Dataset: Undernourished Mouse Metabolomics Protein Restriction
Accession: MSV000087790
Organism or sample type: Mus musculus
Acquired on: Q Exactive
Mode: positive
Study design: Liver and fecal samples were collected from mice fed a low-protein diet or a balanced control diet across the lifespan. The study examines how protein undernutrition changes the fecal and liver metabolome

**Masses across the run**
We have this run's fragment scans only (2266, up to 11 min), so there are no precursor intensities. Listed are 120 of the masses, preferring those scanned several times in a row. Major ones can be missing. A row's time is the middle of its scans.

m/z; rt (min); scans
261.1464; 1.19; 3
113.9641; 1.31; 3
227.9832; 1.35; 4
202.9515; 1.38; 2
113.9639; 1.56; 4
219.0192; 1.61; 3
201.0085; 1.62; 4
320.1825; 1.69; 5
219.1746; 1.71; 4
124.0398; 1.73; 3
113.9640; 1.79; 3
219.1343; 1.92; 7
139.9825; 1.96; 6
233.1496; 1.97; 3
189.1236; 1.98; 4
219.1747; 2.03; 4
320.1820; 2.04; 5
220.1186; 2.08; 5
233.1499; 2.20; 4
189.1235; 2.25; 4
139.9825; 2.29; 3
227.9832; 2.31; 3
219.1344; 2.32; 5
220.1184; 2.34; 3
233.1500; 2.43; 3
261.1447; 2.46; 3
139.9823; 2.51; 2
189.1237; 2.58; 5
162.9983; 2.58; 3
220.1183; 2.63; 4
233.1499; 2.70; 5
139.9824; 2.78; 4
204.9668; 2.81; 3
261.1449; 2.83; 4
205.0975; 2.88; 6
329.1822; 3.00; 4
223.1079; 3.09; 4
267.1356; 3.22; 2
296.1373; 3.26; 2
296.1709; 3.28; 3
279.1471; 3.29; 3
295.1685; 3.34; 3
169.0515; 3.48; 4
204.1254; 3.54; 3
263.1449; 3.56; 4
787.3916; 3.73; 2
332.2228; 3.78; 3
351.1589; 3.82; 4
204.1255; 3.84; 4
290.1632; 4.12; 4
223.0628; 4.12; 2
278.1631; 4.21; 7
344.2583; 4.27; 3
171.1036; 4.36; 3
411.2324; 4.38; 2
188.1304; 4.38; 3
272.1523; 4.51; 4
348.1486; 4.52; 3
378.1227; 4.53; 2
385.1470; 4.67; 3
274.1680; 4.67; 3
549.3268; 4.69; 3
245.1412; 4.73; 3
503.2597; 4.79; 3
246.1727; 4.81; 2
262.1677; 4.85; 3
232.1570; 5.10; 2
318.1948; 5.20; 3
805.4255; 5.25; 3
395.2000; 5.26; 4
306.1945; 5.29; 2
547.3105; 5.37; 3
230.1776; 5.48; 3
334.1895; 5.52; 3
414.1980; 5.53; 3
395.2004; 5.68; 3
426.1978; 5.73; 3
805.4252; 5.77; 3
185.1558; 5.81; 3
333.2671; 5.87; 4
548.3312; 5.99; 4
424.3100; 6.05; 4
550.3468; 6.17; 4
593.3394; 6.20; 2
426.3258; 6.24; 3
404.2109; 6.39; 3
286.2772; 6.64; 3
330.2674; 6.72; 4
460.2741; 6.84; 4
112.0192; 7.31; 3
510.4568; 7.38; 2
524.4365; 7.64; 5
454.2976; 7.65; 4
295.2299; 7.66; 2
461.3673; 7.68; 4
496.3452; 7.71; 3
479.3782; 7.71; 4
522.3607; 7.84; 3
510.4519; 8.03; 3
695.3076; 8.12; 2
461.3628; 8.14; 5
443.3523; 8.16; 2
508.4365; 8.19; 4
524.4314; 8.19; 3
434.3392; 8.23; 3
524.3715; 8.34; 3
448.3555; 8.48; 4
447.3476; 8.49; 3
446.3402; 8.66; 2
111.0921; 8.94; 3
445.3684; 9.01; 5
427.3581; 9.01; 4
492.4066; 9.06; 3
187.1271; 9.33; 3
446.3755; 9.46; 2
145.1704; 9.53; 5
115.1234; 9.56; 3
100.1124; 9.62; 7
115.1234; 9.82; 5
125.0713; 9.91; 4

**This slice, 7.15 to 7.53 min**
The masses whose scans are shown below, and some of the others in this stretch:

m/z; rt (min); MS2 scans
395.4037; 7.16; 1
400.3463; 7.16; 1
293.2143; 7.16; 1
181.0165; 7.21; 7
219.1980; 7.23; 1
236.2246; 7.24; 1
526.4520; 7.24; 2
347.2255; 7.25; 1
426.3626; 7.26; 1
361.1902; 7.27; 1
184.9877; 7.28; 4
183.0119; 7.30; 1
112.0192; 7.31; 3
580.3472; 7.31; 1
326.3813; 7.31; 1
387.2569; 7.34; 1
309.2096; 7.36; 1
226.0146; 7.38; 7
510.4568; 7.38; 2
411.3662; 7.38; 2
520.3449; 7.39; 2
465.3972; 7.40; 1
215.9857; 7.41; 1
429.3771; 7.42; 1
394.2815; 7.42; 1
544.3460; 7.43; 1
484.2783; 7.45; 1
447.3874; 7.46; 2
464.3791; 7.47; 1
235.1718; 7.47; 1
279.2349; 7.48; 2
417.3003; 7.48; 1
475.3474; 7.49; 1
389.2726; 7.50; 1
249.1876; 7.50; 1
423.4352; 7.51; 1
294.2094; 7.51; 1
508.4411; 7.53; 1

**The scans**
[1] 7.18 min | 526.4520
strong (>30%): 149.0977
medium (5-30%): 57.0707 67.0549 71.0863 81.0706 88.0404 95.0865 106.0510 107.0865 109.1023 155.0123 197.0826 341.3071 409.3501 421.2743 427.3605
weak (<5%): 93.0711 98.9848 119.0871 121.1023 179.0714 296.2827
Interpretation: Ranked ion formulas (unconfirmed): C31H60NO5+ 0.38. By mass alone: 109.1023 C8H13+, 107.0865 C8H11+, 95.0865 C7H11+, 88.0404 C3H6NO2+, 81.0706 C6H9+, 71.0863 C5H11+, 67.0549 C5H7+, 57.0707 C4H9+.

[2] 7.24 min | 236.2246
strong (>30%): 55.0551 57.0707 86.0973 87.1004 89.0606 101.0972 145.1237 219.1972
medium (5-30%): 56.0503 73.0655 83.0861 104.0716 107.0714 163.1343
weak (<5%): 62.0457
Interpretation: Best ion formula, uncertain: C12H30NO3+. This scan alone may not settle the call.
Fragment ions: 55.0551 = C4H7+ | 57.0707 = C4H9+ | 73.0655 = C4H9O+ | 83.0861 = C6H11+ | 101.0972 = C6H13O+ | 107.0714 = C4H11O3+ | 163.1343 = C8H19O3+ | 219.1972 = C12H27O3+

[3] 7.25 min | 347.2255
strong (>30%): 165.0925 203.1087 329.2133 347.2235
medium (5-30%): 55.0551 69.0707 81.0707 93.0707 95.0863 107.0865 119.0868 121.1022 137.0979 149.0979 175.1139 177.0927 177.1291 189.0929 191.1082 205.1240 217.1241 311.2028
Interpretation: C21H31O4+; most likely C21H30O4 as [M+H]+. No structure assigned.
Ranked candidates for C21H30O4 [M+H]+: Cc1c(C)c2c(c(C)c1O)C=CC(C)(CCCC(C)CCC(=O)O)O2 (in silico): 13% | not listed: 87%
Fragment ions: 55.0551 = C4H7+ | 69.0707 = C5H9+ | 81.0707 = C6H9+ | 93.0707 = C7H9+ | 95.0863 = C7H11+ | 107.0865 = C8H11+ | 119.0868 = C9H11+ | 121.1022 = C9H13+ | 137.0979 = C9H13O+ | 149.0979 = C10H13O+ | 165.0925 = C10H13O2+ | 175.1139 = C12H15O+ | 177.0927 = C11H13O2+ | 177.1291 = C12H17O+ | 189.0929 = C12H13O2+ | 191.1082 = C12H15O2+ | 203.1087 = C13H15O2+ | 205.1240 = C13H17O2+ | 217.1241 = C14H17O2+ | 311.2028 = C21H27O2+ | 329.2133 = C21H29O3+ | 347.2235 = C21H31O4+ (precursor)

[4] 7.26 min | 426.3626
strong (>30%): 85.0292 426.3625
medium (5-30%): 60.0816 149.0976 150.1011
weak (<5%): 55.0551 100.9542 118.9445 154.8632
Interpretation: Composition C25H48NO4+; not identified further. Class: Fatty Acyls.
Fragment ions: 60.0816 = C3H10N+ | 85.0292 = C4H5O2+ | 149.0976 = C10H13O+ | 426.3625 = C25H48NO4+ (precursor)

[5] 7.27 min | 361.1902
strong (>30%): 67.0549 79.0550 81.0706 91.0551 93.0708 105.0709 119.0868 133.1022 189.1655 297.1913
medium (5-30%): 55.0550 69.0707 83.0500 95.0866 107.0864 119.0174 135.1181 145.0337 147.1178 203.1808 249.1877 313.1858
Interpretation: Ranked ion formulas (unconfirmed): C17H29O8+ 0.09. Precursor loses CH4S to 313.1858. By mass alone: 147.1178 C11H15+, 135.1181 C10H15+, 107.0864 C8H11+, 95.0866 C7H11+, 93.0708 C7H9+, 81.0706 C6H9+, 79.0550 C6H7+, 69.0707 C5H9+, 67.0549 C5H7+, 55.0550 C4H7+.

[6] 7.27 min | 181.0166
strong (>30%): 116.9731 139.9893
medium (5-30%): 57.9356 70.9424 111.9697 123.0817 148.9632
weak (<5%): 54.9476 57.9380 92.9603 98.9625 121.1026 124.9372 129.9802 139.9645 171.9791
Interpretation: Likely inorganic or metal-containing ion.

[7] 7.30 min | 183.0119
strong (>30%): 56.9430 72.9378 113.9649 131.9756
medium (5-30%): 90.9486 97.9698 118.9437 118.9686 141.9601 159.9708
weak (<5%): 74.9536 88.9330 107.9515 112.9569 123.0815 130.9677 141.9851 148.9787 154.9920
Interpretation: Likely inorganic or metal-containing ion.

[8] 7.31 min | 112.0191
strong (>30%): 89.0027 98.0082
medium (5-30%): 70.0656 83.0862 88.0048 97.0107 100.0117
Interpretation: Unassigned.

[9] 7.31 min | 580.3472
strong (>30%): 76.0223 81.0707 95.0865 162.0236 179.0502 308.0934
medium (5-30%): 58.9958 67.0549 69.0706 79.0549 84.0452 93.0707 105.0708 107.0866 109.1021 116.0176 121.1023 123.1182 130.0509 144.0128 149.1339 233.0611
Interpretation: Best ion formula, uncertain: C30H50N3O6S+. Class: Carboxylic acids and derivatives. This scan alone may not settle the call.
Fragment ions: 58.9958 = C2H3S+ | 67.0549 = C5H7+ | 69.0706 = C5H9+ | 76.0223 = C2H6NS+ | 79.0549 = C6H7+ | 81.0707 = C6H9+ | 84.0452 = C4H6NO+ | 93.0707 = C7H9+ | 95.0865 = C7H11+ | 105.0708 = C8H9+ | 107.0866 = C8H11+ | 109.1021 = C8H13+ | 116.0176 = C4H6NOS+ | 121.1023 = C9H13+ | 123.1182 = C9H15+ | 130.0509 = C5H8NO3+ | 144.0128 = C5H6NO2S+ | 149.1339 = C11H17+ | 162.0236 = C5H8NO3S+

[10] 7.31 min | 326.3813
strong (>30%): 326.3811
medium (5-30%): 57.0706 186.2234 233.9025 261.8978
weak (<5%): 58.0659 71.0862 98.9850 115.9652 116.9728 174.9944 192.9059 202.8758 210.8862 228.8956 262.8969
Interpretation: [M]+ of C22H48N; a weak lead is Didecyl-dimethylammonium, CCCCCCCCCC[N+](C)(C)CCCCCCCCCC or something close to it.

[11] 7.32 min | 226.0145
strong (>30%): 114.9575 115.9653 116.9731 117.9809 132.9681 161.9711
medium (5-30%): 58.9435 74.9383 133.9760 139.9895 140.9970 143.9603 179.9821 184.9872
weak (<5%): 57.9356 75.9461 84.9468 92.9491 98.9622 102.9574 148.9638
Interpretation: Likely inorganic or metal-containing ion.

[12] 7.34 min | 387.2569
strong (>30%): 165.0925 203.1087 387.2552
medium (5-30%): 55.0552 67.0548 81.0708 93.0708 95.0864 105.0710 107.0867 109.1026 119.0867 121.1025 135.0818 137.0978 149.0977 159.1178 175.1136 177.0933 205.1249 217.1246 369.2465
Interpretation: C24H35O4+; most likely C24H34O4 as [M+H]+. No structure assigned. Class: Prenol lipids.
Ranked candidates for C24H34O4 [M+H]+: 9'-Carboxy-alpha-tocotrienol, CC(=CCCC1(C)CCc2c(C)c(O)c(C)c(C)c2O1)CCC=C(C)C(=O)O: 49% | CC(=CCCC1(C)CCc2cc(O)cc(C)c2O1)CCC=C(C)CCC(=O)O: 7% | not listed: 44%
Fragment ions: 55.0552 = C4H7+ | 67.0548 = C5H7+ | 81.0708 = C6H9+ | 93.0708 = C7H9+ | 95.0864 = C7H11+ | 105.0710 = C8H9+ | 107.0867 = C8H11+ | 109.1026 = C8H13+ | 119.0867 = C9H11+ | 121.1025 = C9H13+ | 135.0818 = C9H11O+ | 137.0978 = C9H13O+ | 149.0977 = C10H13O+ | 159.1178 = C12H15+ | 165.0925 = C10H13O2+ | 175.1136 = C12H15O+ | 177.0933 = C11H13O2+ | 203.1087 = C13H15O2+ | 205.1249 = C13H17O2+ | 217.1246 = C14H17O2+ | 369.2465 = C24H33O3+ | 387.2552 = C24H35O4+ (precursor)

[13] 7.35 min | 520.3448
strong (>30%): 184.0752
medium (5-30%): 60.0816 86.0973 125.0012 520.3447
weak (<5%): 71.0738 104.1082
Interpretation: Lipid LPC 18:2 (C26H50NO7P, [M+H]+), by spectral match. The chain is known only by its carbons and double bonds. (lysophosphatidylcholine).
Fragment ions: 86.0973 = C5H12N+ | 104.1082 = C5H14NO+ | 125.0012 = C2H6O4P+ | 520.3447 = C26H51NO7P+ (precursor)

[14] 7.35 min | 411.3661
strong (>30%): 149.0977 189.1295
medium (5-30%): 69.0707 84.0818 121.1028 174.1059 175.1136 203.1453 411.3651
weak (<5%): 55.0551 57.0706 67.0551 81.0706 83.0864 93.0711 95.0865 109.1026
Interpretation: By mass alone: 121.1028 C9H13+, 84.0818 C5H10N+, 69.0707 C5H9+.

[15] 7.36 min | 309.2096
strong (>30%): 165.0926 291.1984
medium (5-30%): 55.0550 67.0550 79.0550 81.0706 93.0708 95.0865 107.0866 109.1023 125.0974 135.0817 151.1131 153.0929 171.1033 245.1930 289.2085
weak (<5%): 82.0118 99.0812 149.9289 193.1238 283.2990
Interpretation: C18H29O4+; most likely C18H28O4 as [M+H]+. No structure assigned. This scan alone may not settle the call.
Fragment ions: 55.0550 = C4H7+ | 67.0550 = C5H7+ | 79.0550 = C6H7+ | 81.0706 = C6H9+ | 93.0708 = C7H9+ | 95.0865 = C7H11+ | 99.0812 = C6H11O+ | 107.0866 = C8H11+ | 109.1023 = C8H13+ | 125.0974 = C8H13O+ | 135.0817 = C9H11O+ | 151.1131 = C10H15O+ | 153.0929 = C9H13O2+ | 165.0926 = C10H13O2+ | 171.1033 = C9H15O3+ | 193.1238 = C12H17O2+ | 245.1930 = C17H25O+ | 291.1984 = C18H27O3+

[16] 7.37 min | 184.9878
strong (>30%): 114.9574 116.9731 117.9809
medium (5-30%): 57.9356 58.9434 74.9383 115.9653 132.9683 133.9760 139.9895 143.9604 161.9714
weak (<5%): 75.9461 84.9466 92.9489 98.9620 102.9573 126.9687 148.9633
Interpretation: Likely inorganic or metal-containing ion.

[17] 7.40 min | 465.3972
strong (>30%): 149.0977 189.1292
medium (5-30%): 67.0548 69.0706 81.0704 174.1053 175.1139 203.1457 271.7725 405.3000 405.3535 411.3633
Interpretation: C29H53O4+; most likely C29H52O4 as [M+H]+. No structure assigned. This scan alone may not settle the call.
Fragment ions: 67.0548 = C5H7+ | 69.0706 = C5H9+ | 81.0704 = C6H9+ | 149.0977 = C10H13O+ | 175.1139 = C12H15O+ | 189.1292 = C13H17O+ | 203.1457 = C14H19O+ | 411.3633 = C29H47O+

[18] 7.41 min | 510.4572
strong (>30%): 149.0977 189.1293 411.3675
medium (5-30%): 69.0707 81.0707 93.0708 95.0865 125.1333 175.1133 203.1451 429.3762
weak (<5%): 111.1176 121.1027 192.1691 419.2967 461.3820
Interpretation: Ranked ion formulas (unconfirmed): C31H60NO4+ 0.31. By mass alone: 125.1333 C9H17+, 95.0865 C7H11+, 93.0708 C7H9+, 81.0707 C6H9+, 69.0707 C5H9+.

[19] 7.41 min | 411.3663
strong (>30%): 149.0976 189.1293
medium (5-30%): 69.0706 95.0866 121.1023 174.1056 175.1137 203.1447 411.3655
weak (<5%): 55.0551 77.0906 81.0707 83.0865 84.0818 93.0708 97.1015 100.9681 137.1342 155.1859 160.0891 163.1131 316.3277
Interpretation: C29H47O+; most likely C29H46O as [M+H]+. No structure assigned. Class: Prenol lipids. This scan alone may not settle the call.
Ranked candidates: CC(C)=CCCC(C)CCCC(C)=CCCC1(C)CCc2cc(C)c(C)c(C)c2O1 as [M+H]+: 7% | CC(C)=CCCC(C)CCCC(C)CCCC1(C)CCc2c(C)c(O)c(C)c(C)c2O1 as [M+H-H2O]+: 4% | not listed: 89%
Fragment ions: 69.0706 = C5H9+ | 81.0707 = C6H9+ | 93.0708 = C7H9+ | 95.0866 = C7H11+ | 121.1023 = C9H13+ | 149.0976 = C10H13O+ | 175.1137 = C12H15O+ | 189.1293 = C13H17O+ | 203.1447 = C14H19O+ | 411.3655 = C29H47O+ (precursor)

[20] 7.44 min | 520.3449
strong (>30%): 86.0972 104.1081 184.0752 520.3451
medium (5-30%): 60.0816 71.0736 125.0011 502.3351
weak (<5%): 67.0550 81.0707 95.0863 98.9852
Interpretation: C26H51NO7P+; most likely C26H51NO7P as [M]+. No structure assigned. Class: Glycerophospholipids. This scan alone may not settle the call.
Fragment ions: 60.0816 = C3H10N+ | 86.0972 = C5H12N+ | 98.9852 = H4O4P+ | 104.1081 = C5H14NO+ | 125.0011 = C2H6O4P+ | 502.3351 = C26H49NO6P+ | 520.3451 = C26H51NO7P+ (precursor)

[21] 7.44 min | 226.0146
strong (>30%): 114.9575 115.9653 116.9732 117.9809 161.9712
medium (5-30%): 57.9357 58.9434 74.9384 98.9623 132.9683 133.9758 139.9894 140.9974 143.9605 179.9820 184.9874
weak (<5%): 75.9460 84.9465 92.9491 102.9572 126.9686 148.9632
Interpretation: Likely inorganic or metal-containing ion.

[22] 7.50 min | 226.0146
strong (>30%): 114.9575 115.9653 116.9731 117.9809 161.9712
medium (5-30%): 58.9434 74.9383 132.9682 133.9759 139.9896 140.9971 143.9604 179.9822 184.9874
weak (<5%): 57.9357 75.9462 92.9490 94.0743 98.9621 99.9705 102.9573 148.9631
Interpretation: Likely inorganic or metal-containing ion.

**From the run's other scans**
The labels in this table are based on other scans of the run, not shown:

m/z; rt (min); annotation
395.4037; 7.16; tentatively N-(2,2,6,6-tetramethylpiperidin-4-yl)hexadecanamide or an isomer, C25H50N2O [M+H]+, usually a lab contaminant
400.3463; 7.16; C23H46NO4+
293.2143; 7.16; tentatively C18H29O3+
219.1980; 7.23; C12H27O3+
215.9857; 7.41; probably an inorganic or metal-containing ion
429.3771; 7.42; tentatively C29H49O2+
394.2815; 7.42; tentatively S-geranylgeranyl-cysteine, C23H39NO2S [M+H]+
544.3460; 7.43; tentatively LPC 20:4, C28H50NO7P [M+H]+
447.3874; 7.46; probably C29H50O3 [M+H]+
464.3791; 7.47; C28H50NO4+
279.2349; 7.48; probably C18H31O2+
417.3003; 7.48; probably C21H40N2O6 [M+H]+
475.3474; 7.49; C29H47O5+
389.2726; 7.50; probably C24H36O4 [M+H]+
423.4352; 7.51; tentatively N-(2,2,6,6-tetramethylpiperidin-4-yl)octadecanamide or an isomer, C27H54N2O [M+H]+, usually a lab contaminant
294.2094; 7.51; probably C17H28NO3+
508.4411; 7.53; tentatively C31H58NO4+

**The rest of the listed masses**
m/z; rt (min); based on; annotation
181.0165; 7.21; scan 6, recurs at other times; probably an inorganic or metal-containing ion (perhaps background, or a peak's tail)
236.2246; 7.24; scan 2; tentatively C12H30NO3+
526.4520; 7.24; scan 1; unknown
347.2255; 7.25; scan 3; probably C21H30O4 [M+H]+
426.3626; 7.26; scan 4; C25H48NO4+
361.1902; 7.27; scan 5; unknown
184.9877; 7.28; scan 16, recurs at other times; probably an inorganic or metal-containing ion (perhaps background, or a peak's tail)
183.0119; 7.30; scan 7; probably an inorganic or metal-containing ion
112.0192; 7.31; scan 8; unknown
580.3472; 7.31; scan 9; tentatively C30H50N3O6S+
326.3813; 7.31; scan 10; tentatively Didecyl-dimethylammonium or an isomer, C22H48N [M]+, usually a lab contaminant
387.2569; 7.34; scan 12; probably C24H34O4 [M+H]+
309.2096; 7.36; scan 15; probably C18H28O4 [M+H]+
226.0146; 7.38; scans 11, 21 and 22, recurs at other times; probably an inorganic or metal-containing ion (perhaps background, or a peak's tail)
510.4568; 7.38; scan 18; unknown
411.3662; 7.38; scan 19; probably C29H46O [M+H]+
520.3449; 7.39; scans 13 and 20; putatively LPC 18:2, C26H50NO7P [M+H]+
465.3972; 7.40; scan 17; probably C29H52O4 [M+H]+
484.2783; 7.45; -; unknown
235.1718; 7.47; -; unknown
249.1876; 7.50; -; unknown